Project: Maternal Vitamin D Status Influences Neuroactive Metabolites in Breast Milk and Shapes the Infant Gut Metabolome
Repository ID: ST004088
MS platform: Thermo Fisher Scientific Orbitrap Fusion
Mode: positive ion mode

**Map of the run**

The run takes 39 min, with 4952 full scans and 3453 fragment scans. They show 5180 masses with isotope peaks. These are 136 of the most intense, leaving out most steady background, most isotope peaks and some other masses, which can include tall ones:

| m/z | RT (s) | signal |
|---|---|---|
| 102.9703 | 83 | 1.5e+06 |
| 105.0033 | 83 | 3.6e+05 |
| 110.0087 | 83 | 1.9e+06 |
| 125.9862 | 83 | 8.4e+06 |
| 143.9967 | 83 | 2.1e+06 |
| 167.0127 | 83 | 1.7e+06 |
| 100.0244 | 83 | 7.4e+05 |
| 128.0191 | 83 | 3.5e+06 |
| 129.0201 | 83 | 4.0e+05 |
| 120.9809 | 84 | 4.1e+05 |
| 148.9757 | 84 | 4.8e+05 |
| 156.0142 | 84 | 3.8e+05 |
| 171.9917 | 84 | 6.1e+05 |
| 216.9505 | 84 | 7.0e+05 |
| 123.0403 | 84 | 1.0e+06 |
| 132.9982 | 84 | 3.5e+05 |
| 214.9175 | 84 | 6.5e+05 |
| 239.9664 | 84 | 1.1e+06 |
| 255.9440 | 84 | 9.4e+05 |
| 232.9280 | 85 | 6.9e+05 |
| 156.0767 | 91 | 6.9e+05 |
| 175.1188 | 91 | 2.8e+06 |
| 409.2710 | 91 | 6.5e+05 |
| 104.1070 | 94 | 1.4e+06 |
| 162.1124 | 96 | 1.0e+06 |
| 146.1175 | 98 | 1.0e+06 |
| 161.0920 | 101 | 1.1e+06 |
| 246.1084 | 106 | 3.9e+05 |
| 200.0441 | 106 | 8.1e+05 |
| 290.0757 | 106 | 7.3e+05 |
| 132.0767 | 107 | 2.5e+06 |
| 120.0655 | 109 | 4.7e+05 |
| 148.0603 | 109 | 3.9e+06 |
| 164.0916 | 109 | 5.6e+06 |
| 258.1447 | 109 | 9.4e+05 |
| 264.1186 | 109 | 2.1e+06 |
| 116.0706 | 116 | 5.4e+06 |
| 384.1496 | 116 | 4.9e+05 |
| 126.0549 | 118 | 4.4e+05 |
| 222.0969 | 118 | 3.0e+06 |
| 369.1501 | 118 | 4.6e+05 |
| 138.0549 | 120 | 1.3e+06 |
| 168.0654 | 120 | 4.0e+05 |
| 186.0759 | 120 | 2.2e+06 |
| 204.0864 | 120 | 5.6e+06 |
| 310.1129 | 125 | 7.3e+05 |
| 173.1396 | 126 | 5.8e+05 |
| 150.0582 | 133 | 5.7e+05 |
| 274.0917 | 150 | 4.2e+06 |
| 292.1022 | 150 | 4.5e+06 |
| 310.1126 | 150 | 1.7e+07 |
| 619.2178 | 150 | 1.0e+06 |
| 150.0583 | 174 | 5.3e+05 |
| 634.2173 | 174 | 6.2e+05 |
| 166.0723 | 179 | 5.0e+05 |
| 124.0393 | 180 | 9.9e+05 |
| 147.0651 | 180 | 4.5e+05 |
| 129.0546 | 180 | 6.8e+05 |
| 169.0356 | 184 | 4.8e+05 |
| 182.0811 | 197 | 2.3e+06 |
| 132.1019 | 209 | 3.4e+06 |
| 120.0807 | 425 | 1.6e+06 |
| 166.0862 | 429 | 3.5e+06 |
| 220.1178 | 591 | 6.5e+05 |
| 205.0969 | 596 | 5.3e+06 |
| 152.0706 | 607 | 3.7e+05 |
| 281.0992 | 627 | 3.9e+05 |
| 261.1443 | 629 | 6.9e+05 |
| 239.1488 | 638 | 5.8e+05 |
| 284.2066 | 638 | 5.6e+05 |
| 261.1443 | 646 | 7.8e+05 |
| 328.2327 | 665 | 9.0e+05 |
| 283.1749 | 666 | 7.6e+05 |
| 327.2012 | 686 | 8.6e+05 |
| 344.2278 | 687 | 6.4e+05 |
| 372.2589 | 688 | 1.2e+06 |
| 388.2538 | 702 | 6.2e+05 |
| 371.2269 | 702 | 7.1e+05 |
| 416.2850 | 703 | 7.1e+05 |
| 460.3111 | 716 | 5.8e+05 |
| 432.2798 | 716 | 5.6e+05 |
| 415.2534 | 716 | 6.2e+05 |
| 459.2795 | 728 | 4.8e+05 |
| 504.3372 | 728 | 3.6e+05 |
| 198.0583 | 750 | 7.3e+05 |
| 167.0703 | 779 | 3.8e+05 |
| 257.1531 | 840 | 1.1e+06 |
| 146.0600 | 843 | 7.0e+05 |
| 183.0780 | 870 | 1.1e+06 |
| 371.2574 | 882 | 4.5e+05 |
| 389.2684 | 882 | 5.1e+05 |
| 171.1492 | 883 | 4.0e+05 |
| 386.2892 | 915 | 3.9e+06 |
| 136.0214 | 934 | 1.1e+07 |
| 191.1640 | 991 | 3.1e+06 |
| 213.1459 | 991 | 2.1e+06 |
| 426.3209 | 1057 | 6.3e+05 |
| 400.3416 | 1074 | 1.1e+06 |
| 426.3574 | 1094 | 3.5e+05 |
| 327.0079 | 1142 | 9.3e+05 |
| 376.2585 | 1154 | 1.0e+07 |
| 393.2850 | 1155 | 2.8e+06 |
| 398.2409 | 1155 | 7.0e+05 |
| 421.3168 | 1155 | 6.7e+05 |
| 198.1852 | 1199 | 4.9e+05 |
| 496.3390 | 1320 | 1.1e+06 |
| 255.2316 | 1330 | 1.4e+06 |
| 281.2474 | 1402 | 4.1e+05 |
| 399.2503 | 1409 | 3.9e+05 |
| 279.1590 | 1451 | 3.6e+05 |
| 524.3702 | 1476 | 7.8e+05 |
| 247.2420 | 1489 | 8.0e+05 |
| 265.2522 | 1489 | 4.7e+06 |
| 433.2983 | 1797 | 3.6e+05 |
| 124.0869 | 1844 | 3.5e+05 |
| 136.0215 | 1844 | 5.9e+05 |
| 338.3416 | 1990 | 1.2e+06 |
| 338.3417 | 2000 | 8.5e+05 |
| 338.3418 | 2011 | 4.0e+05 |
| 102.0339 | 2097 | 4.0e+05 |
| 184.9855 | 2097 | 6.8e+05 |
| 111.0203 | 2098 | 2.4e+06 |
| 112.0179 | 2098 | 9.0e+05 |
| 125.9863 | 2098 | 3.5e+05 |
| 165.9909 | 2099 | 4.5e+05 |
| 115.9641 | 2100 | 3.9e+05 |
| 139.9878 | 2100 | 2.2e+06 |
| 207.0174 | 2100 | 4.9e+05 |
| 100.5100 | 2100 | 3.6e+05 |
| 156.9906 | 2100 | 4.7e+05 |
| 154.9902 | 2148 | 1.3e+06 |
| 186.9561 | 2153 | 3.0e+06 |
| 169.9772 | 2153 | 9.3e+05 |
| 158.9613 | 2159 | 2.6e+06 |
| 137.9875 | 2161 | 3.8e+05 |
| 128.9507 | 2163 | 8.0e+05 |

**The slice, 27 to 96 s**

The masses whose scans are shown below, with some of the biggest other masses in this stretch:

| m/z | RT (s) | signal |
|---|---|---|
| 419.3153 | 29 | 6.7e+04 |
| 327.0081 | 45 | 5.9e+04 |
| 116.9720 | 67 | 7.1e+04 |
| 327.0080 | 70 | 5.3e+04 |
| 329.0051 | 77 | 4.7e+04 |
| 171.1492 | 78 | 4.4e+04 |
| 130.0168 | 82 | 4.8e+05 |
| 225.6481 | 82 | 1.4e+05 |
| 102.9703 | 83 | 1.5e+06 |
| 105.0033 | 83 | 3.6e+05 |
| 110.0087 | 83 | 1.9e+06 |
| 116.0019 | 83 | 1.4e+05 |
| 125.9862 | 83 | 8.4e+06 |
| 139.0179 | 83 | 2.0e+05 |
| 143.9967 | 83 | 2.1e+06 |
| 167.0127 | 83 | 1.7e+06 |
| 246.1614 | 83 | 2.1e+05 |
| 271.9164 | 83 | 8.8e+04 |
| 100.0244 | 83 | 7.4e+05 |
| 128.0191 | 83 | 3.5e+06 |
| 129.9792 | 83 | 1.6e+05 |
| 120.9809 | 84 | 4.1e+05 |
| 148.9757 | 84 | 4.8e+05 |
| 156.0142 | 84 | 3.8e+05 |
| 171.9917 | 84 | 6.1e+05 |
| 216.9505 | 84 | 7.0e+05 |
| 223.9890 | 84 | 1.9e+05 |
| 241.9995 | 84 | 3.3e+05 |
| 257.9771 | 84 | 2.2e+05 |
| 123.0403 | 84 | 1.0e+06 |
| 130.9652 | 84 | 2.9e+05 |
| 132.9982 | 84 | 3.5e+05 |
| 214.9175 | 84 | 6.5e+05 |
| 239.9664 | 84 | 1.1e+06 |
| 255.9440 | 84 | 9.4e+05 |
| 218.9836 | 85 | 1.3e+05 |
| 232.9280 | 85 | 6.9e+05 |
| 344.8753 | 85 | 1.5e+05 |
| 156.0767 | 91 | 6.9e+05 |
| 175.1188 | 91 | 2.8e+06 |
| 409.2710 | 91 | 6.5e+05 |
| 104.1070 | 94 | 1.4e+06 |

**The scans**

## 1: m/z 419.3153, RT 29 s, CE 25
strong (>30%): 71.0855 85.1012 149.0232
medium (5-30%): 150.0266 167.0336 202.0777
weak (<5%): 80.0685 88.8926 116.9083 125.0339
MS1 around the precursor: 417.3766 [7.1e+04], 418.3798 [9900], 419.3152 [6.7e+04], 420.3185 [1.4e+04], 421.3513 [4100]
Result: Likely formula C26H42O4 ([M+H]+, ion C26H43O4+). Likely class: Benzene and substituted derivatives.
Fragment ions: 167.0336: C8H7O4+; 149.0232: C8H5O3+; 85.1012: C6H13+; 71.0855: C5H11+

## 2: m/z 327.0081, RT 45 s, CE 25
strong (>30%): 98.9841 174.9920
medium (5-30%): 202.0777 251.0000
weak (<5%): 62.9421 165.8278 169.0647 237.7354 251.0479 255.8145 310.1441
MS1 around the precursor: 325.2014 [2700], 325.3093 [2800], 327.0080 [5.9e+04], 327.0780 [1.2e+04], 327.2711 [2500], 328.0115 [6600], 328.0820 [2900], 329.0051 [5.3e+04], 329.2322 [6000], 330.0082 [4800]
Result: Ion formula probably C9H19Cl3O4P+.
Ranked candidates for C9H18Cl3O4P [M+H]+: Tris(2-chloropropyl) phosphate, CC(Cl)COP(=O)(OCC(C)Cl)OCC(C)Cl (19%); Tris(1-chloro-2-propyl)phosphate, CC(CCl)OP(=O)(OC(C)CCl)OC(C)CCl (17%); bis(1-chloropropan-2-yl) 2-chloropropyl phosphate, CC(Cl)COP(=O)(OC(C)CCl)OC(C)CCl (6%); 1-chloropropan-2-yl bis(2-chloropropyl) phosphate, CC(Cl)COP(=O)(OCC(C)Cl)OC(C)CCl (4%); Tris(3-chloropropyl) phosphate, O=P(OCCCCl)(OCCCCl)OCCCCl (4%); none of these (50%)

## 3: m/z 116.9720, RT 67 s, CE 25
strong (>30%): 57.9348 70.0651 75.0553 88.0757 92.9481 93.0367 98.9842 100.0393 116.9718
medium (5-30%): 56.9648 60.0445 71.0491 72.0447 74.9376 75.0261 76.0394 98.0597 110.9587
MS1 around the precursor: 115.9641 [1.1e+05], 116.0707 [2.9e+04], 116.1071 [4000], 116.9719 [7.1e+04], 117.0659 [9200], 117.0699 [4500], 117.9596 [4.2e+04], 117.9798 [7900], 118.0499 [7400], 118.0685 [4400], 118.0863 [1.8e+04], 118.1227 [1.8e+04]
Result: Not annotated.

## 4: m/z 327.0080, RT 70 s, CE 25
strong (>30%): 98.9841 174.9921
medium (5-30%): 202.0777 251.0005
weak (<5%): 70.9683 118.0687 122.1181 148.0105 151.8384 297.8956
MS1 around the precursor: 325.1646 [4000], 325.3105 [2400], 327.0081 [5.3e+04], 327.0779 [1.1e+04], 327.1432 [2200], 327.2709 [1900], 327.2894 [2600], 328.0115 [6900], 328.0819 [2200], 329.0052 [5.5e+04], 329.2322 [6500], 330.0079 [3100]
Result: Ion formula probably C9H19Cl3O4P+.
Ranked candidates for C9H18Cl3O4P [M+H]+: Tris(2-chloropropyl) phosphate, CC(Cl)COP(=O)(OCC(C)Cl)OCC(C)Cl (19%); Tris(1-chloro-2-propyl)phosphate, CC(CCl)OP(=O)(OC(C)CCl)OC(C)CCl (17%); bis(1-chloropropan-2-yl) 2-chloropropyl phosphate, CC(Cl)COP(=O)(OC(C)CCl)OC(C)CCl (6%); 1-chloropropan-2-yl bis(2-chloropropyl) phosphate, CC(Cl)COP(=O)(OCC(C)Cl)OC(C)CCl (4%); Tris(3-chloropropyl) phosphate, O=P(OCCCCl)(OCCCCl)OCCCCl (4%); none of these (50%)

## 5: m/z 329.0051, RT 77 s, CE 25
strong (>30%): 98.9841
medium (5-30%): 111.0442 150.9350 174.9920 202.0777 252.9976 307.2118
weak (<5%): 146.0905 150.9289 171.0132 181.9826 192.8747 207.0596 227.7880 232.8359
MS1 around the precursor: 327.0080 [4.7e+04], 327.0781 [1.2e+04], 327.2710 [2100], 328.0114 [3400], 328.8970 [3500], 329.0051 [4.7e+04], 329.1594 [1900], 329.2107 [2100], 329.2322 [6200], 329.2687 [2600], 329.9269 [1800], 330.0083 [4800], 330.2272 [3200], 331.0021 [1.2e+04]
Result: Ion formula probably C9H19Cl3O4P+. What was isolated is the M+2 isotope of that ion.

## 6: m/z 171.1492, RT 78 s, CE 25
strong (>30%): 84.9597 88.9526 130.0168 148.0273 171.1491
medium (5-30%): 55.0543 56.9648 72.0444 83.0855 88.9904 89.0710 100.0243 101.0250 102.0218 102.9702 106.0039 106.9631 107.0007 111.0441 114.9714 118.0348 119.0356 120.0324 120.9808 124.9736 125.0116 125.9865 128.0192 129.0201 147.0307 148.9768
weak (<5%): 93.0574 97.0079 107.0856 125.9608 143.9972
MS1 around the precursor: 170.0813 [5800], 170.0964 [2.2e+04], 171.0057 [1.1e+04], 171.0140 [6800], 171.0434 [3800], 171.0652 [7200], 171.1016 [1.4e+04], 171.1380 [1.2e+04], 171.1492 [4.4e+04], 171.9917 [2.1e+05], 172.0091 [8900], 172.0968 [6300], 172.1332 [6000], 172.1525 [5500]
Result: The ion is C9H19N2O+. Another ion of the same compound would help confirm this. Much of the strong signal is not assigned to this ion. The spectrum may be mixed.

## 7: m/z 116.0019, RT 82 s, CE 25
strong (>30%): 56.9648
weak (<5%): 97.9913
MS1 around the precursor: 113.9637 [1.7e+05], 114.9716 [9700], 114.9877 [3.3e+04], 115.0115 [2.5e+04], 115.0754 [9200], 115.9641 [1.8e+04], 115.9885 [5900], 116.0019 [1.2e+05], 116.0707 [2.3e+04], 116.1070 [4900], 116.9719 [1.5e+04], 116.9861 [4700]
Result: Probably not a sample metabolite as such: calcium adduct ion, CaC2H6NO2+.

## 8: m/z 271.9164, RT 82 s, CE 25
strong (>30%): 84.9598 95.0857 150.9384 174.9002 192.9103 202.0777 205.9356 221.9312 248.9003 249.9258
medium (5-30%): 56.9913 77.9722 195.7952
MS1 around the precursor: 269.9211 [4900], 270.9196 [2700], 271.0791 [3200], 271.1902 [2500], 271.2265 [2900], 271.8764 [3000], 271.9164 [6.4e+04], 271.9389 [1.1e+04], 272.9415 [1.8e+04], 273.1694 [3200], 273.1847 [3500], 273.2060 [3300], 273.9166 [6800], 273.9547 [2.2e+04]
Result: Reads as inorganic or metal-containing ion.

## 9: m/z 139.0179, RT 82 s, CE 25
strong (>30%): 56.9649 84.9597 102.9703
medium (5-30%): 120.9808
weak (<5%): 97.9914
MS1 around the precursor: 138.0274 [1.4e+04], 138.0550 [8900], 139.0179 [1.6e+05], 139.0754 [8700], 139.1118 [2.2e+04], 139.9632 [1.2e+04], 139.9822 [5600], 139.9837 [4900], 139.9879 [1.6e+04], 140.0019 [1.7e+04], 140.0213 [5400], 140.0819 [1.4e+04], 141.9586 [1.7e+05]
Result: Reads as inorganic or metal-containing ion.

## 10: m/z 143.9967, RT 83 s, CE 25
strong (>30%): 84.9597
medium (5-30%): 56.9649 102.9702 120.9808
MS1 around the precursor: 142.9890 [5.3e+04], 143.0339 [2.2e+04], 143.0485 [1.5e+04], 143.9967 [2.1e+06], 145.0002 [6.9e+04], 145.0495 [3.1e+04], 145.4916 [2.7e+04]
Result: Reads as inorganic or metal-containing ion.

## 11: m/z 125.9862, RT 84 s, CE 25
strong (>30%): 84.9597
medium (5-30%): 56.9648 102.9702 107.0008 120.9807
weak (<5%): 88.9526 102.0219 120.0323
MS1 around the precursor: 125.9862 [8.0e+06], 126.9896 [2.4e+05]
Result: Probably not a sample metabolite as such: calcium adduct ion, CaC3H4NO2+.

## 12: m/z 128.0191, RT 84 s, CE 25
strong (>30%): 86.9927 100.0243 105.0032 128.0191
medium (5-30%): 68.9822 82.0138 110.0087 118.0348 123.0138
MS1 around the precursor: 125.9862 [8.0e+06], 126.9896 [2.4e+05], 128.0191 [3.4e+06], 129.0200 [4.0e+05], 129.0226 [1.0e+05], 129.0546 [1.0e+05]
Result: Probably not a sample metabolite as such: magnesium adduct ion, MgC3H6NO3+.

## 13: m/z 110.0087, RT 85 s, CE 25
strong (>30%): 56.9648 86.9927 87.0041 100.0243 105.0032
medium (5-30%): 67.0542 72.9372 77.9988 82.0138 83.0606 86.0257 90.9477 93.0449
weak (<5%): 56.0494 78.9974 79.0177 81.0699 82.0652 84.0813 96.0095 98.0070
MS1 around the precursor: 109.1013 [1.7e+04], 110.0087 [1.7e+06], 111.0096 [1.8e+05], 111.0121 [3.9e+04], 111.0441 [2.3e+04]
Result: Probably not a sample metabolite as such: magnesium adduct ion, MgC3H4NO2+.

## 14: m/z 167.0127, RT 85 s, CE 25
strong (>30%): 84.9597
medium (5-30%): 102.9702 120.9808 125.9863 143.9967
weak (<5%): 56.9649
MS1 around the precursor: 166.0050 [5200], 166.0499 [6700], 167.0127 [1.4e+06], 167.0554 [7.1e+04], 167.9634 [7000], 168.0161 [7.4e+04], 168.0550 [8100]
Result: Reads as inorganic or metal-containing ion.

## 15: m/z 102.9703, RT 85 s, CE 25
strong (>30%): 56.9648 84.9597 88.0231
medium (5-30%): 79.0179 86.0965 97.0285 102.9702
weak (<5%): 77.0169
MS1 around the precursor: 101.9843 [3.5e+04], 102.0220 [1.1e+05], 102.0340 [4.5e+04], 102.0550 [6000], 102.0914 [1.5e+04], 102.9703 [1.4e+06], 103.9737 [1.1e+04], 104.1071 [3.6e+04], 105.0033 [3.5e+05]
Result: Probably not a sample metabolite as such: calcium adduct ion, CaC2H2NNa+.

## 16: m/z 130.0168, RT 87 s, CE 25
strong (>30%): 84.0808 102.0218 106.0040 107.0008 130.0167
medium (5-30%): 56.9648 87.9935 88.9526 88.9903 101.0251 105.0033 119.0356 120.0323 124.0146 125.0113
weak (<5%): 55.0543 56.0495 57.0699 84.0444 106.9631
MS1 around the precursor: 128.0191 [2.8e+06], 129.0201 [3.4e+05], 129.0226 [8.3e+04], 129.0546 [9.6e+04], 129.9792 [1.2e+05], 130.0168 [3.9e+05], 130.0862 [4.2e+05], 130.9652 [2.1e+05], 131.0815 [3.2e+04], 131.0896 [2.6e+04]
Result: Mass differences fit CO to 102.0218. The spectrum may be mixed.

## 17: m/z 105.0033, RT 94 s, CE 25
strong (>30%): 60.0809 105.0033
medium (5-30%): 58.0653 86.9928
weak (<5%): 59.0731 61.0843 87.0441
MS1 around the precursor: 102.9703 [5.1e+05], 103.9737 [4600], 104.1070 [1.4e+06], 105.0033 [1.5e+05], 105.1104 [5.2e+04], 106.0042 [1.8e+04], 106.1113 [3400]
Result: No annotation.

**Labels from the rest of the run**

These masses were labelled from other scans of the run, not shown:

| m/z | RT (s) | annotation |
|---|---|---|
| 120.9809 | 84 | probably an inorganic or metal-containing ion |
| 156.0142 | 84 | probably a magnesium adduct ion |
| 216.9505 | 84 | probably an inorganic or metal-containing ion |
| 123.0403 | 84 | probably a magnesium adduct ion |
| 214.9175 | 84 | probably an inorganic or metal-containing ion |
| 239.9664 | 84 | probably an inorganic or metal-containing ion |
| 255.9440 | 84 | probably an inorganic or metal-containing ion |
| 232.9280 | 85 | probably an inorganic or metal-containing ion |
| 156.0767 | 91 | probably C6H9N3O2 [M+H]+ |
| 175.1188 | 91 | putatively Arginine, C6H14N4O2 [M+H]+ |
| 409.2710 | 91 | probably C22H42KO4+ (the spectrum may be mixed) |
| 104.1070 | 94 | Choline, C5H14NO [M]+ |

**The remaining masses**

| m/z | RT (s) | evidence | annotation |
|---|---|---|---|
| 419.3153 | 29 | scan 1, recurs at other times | probably C26H42O4 [M+H]+ (perhaps background, or a peak's tail) |
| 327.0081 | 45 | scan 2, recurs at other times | tentatively C9H19Cl3O4P+ (perhaps background, or a peak's tail) |
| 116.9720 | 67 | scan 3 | not assigned |
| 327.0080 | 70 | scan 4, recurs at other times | tentatively C9H19Cl3O4P+ (perhaps background, or a peak's tail) |
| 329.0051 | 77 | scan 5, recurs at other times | perhaps an isotope peak of C9H19Cl3O4P+ (perhaps background, or a peak's tail) |
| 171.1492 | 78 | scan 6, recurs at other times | probably C9H19N2O+ (the spectrum may be mixed) (perhaps background, or a peak's tail) |
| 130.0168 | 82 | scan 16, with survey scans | probably an isotope peak of 128.0191 |
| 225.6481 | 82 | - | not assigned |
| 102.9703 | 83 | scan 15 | probably a calcium adduct ion |
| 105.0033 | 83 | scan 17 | not assigned |
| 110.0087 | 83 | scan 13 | probably a magnesium adduct ion |
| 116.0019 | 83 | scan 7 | probably a calcium adduct ion |
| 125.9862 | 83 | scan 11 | probably a calcium adduct ion |
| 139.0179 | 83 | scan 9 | probably an inorganic or metal-containing ion |
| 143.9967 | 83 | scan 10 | probably an inorganic or metal-containing ion |
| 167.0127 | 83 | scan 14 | probably an inorganic or metal-containing ion |
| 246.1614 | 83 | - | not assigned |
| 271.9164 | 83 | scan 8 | probably an inorganic or metal-containing ion |
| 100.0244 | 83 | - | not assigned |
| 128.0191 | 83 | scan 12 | probably a magnesium adduct ion |
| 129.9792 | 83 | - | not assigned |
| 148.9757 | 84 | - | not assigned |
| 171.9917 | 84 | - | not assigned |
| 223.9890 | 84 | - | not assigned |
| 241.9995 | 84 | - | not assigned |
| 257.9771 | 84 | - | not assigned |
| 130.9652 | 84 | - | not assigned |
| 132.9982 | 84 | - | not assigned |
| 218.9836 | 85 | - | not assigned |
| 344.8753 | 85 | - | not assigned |